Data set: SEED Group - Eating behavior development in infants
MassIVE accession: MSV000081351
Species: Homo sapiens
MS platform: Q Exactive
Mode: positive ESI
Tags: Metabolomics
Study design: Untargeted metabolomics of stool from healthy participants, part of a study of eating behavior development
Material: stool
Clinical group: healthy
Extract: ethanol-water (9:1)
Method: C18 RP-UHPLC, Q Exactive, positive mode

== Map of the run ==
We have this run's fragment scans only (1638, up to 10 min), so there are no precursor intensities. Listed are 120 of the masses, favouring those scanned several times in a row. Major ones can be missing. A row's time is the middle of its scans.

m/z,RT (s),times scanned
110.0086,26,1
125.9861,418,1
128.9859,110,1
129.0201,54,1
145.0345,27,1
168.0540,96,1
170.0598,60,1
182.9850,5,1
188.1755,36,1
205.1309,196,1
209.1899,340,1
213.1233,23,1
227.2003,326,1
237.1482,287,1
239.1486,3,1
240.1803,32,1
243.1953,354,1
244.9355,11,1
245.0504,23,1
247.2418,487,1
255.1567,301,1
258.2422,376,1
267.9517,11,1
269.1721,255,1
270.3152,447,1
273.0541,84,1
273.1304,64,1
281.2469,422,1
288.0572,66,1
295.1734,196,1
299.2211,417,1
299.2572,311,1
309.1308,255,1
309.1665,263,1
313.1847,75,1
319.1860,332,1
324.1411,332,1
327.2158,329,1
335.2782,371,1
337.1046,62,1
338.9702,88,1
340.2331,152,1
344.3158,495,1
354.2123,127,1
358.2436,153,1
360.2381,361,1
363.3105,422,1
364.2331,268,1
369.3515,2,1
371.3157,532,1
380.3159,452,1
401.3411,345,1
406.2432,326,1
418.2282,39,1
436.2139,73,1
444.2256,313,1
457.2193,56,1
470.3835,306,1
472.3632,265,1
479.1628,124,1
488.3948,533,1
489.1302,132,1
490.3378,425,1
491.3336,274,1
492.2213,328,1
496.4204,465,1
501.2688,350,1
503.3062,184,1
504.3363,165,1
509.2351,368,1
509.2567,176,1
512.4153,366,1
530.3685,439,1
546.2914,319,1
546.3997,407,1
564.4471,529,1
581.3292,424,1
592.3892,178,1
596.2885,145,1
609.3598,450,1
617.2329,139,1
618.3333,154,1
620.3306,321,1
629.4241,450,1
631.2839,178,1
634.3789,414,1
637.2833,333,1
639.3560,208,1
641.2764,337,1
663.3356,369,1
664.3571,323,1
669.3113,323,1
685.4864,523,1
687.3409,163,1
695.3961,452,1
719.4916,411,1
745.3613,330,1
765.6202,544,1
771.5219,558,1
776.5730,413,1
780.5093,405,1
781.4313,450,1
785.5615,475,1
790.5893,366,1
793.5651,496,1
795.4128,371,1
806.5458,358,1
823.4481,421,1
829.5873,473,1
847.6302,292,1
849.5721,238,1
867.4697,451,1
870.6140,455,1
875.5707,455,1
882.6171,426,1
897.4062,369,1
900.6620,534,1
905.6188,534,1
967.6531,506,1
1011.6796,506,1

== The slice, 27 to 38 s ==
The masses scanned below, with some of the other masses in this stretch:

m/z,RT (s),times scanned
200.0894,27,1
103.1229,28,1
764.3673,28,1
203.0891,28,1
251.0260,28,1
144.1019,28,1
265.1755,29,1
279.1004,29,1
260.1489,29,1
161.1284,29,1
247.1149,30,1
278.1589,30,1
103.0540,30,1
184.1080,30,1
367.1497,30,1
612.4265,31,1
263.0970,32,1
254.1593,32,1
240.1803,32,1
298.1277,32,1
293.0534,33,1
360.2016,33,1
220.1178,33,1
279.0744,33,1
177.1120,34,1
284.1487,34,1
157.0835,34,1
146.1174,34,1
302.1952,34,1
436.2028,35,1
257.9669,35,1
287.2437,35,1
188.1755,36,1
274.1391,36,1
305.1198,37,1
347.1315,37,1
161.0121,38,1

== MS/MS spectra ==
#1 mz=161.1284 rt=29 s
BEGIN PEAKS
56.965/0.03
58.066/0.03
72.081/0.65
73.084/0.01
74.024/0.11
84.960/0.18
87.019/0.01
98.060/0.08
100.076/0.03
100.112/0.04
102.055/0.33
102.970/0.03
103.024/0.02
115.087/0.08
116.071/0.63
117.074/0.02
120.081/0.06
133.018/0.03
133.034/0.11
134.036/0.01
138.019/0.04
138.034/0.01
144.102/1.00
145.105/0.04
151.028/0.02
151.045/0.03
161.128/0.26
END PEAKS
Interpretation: The ion is C7H17N2O2+. Confidence 1.00.
Annotated peaks: m/z 72.081 C4H10N+ loss of C3H7NO2; m/z 74.024 C2H4NO2+ loss of C5H13N; m/z 98.060 C5H8NO+; m/z 102.055 C4H8NO2+ loss of C3H9N; m/z 115.087 C5H11N2O+ loss of C2H6O; m/z 116.071 C5H10NO2+ loss of C2H7N; m/z 144.102 C7H14NO2+ loss of NH3; m/z 161.128 C7H17N2O2+ (precursor)

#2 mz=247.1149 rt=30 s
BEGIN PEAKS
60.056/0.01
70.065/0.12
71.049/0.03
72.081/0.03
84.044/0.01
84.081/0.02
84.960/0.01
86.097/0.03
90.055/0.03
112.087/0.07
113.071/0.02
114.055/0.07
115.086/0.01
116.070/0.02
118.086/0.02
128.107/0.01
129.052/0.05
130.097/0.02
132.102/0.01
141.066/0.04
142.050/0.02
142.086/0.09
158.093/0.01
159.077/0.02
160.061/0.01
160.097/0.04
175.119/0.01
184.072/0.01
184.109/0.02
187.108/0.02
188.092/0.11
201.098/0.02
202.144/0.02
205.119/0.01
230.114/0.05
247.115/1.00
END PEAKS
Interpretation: Small ions: 142.086 C7H12NO2+, 141.066 C6H9N2O2+, 130.097 C5H12N3O+, 128.107 C7H14NO+, 118.086 C5H12NO2+, 116.070 C5H10NO2+, 115.086 C5H11N2O+, 114.055 C5H8NO2+, 113.071 C5H9N2O+, 112.087 C5H10N3+, 90.055 C3H8NO2+, 86.097 C5H12N+, 84.081 C5H10N+, 84.044 C4H6NO+, 72.081 C4H10N+, 71.049 C4H7O+, 70.065 C4H8N+.

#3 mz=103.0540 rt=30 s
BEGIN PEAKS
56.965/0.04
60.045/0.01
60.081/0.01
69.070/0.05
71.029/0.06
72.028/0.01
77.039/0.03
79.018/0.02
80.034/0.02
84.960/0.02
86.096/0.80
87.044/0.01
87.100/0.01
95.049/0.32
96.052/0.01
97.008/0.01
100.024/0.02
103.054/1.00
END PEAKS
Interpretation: Unassigned.

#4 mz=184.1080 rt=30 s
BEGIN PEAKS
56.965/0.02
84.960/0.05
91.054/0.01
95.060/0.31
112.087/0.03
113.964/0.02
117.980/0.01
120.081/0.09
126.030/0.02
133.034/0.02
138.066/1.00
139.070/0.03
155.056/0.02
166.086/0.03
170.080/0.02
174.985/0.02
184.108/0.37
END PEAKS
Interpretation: C8H14N3O2+; most likely C8H13N3O2 as [M+H]+. No structure assigned. Confidence 0.96.
Annotated peaks: m/z 95.060 C5H7N2+ loss of C3H7NO2; m/z 138.066 C6H8N3O+ loss of C2H6O; m/z 184.108 C8H14N3O2+ (precursor)

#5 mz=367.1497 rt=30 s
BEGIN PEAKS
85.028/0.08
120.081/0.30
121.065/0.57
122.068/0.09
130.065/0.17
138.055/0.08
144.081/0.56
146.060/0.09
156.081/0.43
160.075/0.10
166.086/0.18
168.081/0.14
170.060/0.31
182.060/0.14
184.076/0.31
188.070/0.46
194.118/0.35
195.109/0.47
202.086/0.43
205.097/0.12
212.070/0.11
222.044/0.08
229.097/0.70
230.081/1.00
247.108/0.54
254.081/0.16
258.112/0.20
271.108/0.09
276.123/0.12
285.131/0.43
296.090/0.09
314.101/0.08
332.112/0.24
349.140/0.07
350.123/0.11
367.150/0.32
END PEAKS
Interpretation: Tentative formulas, best first: C17H23N2O7+, score 0.90. Top candidate: [M+H]+ of C17H22N2O7. If C17H23N2O7+: assigned product ions: 350.123 C17H20NO7+, 349.140 C17H21N2O6+, 332.112 C17H18NO6+, 314.101 C17H16NO5+, 296.090 C17H14NO4+, 276.123 C15H18NO4+, 271.108 C15H15N2O3+, 258.112 C15H16NO3+, 254.081 C15H12NO3+, 247.108 C13H15N2O3+, 230.081 C13H12NO3+, 229.097 C13H13N2O2+, 205.097 C11H13N2O2+, 202.086 C12H12NO2+, 194.118 C11H16NO2+, 188.070 C11H10NO2+, 184.076 C12H10NO+, 182.060 C12H8NO+, 170.060 C11H8NO+, 168.081 C12H10N+, 166.086 C9H12NO2+, 160.075 C10H10NO+, 156.081 C11H10N+, 146.060 C9H8NO+, 144.081 C10H10N+, 138.055 C7H8NO2+, 130.065 C9H8N+, 121.065 C8H9O+, 120.081 C8H10N+, 85.028 C4H5O2+. Mass differences fit NH3 to 350.123, H2O + NH3 to 332.112, C6H10O5 to 205.097.

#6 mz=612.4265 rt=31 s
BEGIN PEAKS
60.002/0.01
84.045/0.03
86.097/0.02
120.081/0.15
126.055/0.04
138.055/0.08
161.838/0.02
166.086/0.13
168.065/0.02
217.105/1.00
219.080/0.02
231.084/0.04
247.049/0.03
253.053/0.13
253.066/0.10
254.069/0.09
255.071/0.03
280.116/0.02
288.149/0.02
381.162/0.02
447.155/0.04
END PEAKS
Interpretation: Small ions: 138.055 C7H8NO2+, 120.081 C8H10N+.

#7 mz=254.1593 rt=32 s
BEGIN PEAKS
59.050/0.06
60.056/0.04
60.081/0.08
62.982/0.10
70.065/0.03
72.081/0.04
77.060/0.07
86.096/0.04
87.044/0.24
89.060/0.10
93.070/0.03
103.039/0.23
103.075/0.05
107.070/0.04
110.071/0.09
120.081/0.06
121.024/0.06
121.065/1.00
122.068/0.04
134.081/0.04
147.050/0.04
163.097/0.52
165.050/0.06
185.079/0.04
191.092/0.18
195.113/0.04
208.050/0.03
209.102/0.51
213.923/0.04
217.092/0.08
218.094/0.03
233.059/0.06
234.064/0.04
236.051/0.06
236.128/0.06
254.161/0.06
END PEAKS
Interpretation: Ion formula probably C10H24NO6+. Confidence 0.53.
Annotated peaks: m/z 59.050 C3H7O+; m/z 60.081 C3H10N+; m/z 77.060 C3H9O2+; m/z 86.096 C5H12N+; m/z 87.044 C4H7O2+; m/z 89.060 C4H9O2+; m/z 103.039 C4H7O3+; m/z 103.075 C5H11O2+; m/z 107.070 C4H11O3+; m/z 120.081 C8H10N+; m/z 121.065 C8H9O+; m/z 134.081 C5H12NO3+; m/z 163.097 C7H15O4+ loss of C3H9NO2; m/z 191.092 C8H15O5+; m/z 209.102 C8H17O6+ loss of C2H7N; m/z 254.161 C10H24NO6+ (precursor)

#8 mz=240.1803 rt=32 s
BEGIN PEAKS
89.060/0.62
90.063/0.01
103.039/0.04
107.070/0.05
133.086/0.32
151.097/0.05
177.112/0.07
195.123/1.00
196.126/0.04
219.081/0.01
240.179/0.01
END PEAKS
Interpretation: [M+NH4]+ of C10H22O5, probably 3,6,9,12-Tetraoxatetradecan-1-ol, CCOCCOCCOCCOCCO. Confidence 0.73.
Annotated peaks: m/z 89.060 C4H9O2+; m/z 103.039 C4H7O3+; m/z 107.070 C4H11O3+; m/z 151.097 C6H15O4+ loss of C4H11NO; m/z 177.112 C8H17O4+; m/z 195.123 C8H19O5+ loss of C2H7N; m/z 240.179 C10H26NO5+ (precursor)
Structure candidates for C10H22O5 [M+NH4]+, most likely first: 3,6,9,12-Tetraoxatetradecan-1-ol, CCOCCOCCOCCOCCO (0.73); not listed (0.27)

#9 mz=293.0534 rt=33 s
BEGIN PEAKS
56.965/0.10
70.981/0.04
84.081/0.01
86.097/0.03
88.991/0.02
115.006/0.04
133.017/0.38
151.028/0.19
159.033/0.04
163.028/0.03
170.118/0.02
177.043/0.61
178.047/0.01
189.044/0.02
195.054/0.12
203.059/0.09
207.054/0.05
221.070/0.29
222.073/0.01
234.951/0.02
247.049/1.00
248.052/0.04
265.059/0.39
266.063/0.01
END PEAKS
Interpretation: Probably not a sample metabolite as such: calcium adduct ion, CaC9H17O8+. Confidence 0.74.

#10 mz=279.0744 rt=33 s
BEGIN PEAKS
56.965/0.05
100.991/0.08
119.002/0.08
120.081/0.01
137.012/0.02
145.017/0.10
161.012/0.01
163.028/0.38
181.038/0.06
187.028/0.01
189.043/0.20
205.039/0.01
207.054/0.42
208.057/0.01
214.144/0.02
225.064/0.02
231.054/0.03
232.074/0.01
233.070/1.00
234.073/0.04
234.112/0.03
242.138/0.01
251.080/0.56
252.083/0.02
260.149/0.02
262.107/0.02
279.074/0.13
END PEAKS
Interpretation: Reads as metal adduct ion. Confidence 0.60.

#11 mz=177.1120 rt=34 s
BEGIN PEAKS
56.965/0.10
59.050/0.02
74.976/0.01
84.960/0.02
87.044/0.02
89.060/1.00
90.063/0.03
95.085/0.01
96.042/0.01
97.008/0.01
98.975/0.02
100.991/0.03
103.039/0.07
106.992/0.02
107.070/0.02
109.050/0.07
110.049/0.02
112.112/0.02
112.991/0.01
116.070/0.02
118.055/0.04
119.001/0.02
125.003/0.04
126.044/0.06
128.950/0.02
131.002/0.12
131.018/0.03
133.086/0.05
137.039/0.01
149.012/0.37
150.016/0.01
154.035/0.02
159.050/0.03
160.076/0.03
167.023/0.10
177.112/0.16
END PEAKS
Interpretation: The ion is C8H17O4+. Confidence 0.98.
Annotated peaks: m/z 89.060 C4H9O2+ loss of C4H8O2; m/z 103.039 C4H7O3+ loss of C4H10O; m/z 109.050 C3H9O4+ loss of C5H8; m/z 177.112 C8H17O4+ (precursor)

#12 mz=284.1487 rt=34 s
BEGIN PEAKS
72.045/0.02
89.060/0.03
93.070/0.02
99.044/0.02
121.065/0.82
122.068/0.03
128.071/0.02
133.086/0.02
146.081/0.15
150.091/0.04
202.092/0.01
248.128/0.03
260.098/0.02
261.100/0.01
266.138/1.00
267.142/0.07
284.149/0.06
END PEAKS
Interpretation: C14H22NO5+; most likely C14H21NO5 as [M+H]+. No structure assigned. Confidence 0.91.
Annotated peaks: m/z 121.065 C8H9O+; m/z 146.081 C6H12NO3+; m/z 150.091 C9H12NO+; m/z 266.138 C14H20NO4+ loss of H2O; m/z 284.149 C14H22NO5+ (precursor)

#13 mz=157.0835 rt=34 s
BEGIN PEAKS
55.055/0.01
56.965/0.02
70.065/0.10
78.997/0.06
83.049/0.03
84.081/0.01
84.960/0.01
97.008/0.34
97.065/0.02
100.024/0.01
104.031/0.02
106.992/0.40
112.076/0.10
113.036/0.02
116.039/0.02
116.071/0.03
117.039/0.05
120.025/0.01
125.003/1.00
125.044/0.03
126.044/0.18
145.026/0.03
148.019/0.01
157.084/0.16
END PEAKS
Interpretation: Small ions: 112.076 C6H10NO+.

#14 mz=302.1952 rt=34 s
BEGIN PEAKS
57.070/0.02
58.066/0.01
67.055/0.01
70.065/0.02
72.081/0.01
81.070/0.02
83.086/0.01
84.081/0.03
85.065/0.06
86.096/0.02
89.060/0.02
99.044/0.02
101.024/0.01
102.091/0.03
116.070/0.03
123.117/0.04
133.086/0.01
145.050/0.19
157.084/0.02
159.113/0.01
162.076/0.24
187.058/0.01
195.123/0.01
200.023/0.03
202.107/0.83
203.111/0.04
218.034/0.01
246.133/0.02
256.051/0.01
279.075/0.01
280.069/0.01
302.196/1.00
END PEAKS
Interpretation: [M+H]+ of C15H27NO5, probably CC1(C)CC(O)CC(C)(C)N1CCOC(=O)CCC(=O)O. Confidence 0.72.
Annotated peaks: m/z 85.065 C5H9O+; m/z 123.117 C9H15+; m/z 145.050 C6H9O4+; m/z 162.076 C6H12NO4+; m/z 202.107 C9H16NO4+; m/z 302.196 C15H28NO5+ (precursor)
Structure candidates for C15H27NO5 [M+H]+, most likely first: CC1(C)CC(O)CC(C)(C)N1CCOC(=O)CCC(=O)O (0.72); not listed (0.28)

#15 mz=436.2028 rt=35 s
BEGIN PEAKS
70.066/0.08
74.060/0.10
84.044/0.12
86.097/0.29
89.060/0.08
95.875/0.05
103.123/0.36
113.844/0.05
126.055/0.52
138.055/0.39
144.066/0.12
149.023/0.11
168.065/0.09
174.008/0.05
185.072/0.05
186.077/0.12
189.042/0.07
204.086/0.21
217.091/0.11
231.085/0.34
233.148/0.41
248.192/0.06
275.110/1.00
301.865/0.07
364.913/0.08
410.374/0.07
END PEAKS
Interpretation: Small ions: 168.065 C8H10NO3+, 144.066 C6H10NO3+, 138.055 C7H8NO2+, 126.055 C6H8NO2+, 103.123 C5H15N2+, 89.060 C4H9O2+, 86.097 C5H12N+, 84.044 C4H6NO+, 74.060 C3H8NO+, 70.066 C4H8N+.

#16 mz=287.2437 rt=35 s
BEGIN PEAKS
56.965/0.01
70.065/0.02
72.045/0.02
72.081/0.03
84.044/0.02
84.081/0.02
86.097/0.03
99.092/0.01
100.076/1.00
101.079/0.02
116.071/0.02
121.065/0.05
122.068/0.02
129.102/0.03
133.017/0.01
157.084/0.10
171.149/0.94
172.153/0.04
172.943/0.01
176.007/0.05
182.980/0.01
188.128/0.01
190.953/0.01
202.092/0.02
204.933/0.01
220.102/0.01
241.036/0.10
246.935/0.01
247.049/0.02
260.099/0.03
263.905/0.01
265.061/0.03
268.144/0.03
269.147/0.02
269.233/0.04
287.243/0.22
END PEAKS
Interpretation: [M+H]+ of C14H30N4O2, probably N1,N12-Diacetylspermine, CC(=O)NCCCNCCCCNCCCNC(C)=O. Confidence 0.71.
Annotated peaks: m/z 100.076 C5H10NO+; m/z 121.065 C8H9O+; m/z 171.149 C9H19N2O+; m/z 269.233 C14H29N4O+ loss of H2O; m/z 287.243 C14H31N4O2+ (precursor)
Structure candidates for C14H30N4O2 [M+H]+, most likely first: N1,N12-Diacetylspermine, CC(=O)NCCCNCCCCNCCCNC(C)=O (0.71); not listed (0.29)

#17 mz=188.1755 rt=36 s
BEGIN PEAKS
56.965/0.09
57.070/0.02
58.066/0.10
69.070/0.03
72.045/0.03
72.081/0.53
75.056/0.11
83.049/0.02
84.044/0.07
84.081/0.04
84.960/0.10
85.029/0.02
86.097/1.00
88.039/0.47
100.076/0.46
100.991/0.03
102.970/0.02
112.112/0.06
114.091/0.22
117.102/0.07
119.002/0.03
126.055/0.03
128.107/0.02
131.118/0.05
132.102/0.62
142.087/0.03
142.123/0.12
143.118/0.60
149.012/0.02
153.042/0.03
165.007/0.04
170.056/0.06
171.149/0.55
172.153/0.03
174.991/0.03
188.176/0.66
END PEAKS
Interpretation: C9H22N3O+; most likely C9H21N3O as [M+H]+. No structure assigned. Confidence 0.74.
Annotated peaks: m/z 58.066 C3H8N+; m/z 72.081 C4H10N+; m/z 75.056 C2H7N2O+; m/z 84.044 C4H6NO+; m/z 86.097 C5H12N+; m/z 100.076 C5H10NO+ loss of C4H12N2; m/z 112.112 C7H14N+ loss of C2H8N2O; m/z 114.091 C6H12NO+ loss of C3H10N2; m/z 117.102 C5H13N2O+ loss of C4H9N; m/z 131.118 C6H15N2O+ loss of C3H7N; m/z 142.123 C8H16NO+ loss of CH6N2; m/z 143.118 C7H15N2O+ loss of C2H7N; m/z 171.149 C9H19N2O+ loss of NH3; m/z 188.176 C9H22N3O+ (precursor)
Structure candidates for C9H21N3O [M+H]+, most likely first: N1-Acetylspermidine, CC(=O)NCCCNCCCCN (0.08); N8-Acetylspermidine, CC(=O)NCCCCNCCCN (0.04); not listed (0.88)

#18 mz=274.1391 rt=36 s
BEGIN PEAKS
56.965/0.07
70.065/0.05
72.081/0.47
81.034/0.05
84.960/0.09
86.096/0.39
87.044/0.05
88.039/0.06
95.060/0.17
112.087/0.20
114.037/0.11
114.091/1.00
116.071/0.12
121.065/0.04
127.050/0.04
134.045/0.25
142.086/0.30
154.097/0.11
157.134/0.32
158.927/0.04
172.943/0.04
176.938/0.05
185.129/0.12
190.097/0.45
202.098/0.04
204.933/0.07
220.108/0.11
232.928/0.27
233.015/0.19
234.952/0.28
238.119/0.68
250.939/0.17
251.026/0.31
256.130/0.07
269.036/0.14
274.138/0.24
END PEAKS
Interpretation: Ion formula probably C11H20N3O5+. Confidence 0.60.
Annotated peaks: m/z 70.065 C4H8N+; m/z 72.081 C4H10N+; m/z 81.034 C5H5O+; m/z 86.096 C5H12N+; m/z 87.044 C4H7O2+; m/z 88.039 C3H6NO2+; m/z 95.060 C5H7N2+; m/z 112.087 C5H10N3+; m/z 114.091 C6H12NO+; m/z 116.071 C5H10NO2+; m/z 121.065 C8H9O+; m/z 127.050 C5H7N2O2+; m/z 134.045 C4H8NO4+; m/z 142.086 C7H12NO2+; m/z 154.097 C7H12N3O+; m/z 157.134 C8H17N2O+; m/z 185.129 C9H17N2O2+ loss of C2H3NO3; m/z 190.097 C10H12N3O+; m/z 202.098 C11H12N3O+; m/z 220.108 C11H14N3O2+ loss of 3 H2O; m/z 238.119 C11H16N3O3+ loss of 2 H2O; m/z 256.130 C11H18N3O4+ loss of H2O; m/z 274.138 C11H20N3O5+ (precursor)

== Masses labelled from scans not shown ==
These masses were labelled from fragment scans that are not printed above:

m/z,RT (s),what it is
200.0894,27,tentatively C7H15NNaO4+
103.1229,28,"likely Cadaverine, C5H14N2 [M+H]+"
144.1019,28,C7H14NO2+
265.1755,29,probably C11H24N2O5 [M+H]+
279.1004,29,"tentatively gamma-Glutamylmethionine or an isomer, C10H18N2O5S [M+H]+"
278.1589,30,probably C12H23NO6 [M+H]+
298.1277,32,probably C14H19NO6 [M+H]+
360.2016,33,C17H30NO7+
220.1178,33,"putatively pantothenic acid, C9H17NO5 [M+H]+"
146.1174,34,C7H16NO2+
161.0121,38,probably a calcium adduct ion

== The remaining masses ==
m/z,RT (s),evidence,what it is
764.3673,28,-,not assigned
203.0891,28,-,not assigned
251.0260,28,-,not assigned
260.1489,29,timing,probably [M+H-H2O]+ of the molecule that gives 278.1589 (C12H23NO6)
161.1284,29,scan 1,C7H17N2O2+
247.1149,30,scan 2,not assigned
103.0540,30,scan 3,not assigned
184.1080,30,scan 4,probably C8H13N3O2 [M+H]+
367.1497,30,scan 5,not assigned
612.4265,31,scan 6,not assigned
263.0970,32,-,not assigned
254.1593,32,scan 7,tentatively C10H24NO6+
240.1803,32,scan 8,"likely 3,6,9,12-Tetraoxatetradecan-1-ol, C10H22O5 [M+NH4]+, usually a lab contaminant"
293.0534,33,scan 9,probably a calcium adduct ion
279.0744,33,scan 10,probably a metal adduct ion
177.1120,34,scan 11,C8H17O4+
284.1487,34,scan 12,probably C14H21NO5 [M+H]+
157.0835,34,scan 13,not assigned
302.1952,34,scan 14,"likely CC1(C)CC(O)CC(C)(C)N1CCOC(=O)CCC(=O)O, C15H27NO5 [M+H]+, usually a lab contaminant"
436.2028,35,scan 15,not assigned
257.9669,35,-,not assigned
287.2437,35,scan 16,"likely N1,N12-Diacetylspermine, C14H30N4O2 [M+H]+"
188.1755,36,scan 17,probably C9H21N3O [M+H]+
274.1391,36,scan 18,tentatively C11H20N3O5+
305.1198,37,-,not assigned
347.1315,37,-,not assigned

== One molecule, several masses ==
- At 30 s, 2 masses probably come from one molecule, C12H23NO6: 278.1589 [M+H]+ and 260.1489 [M+H-H2O]+.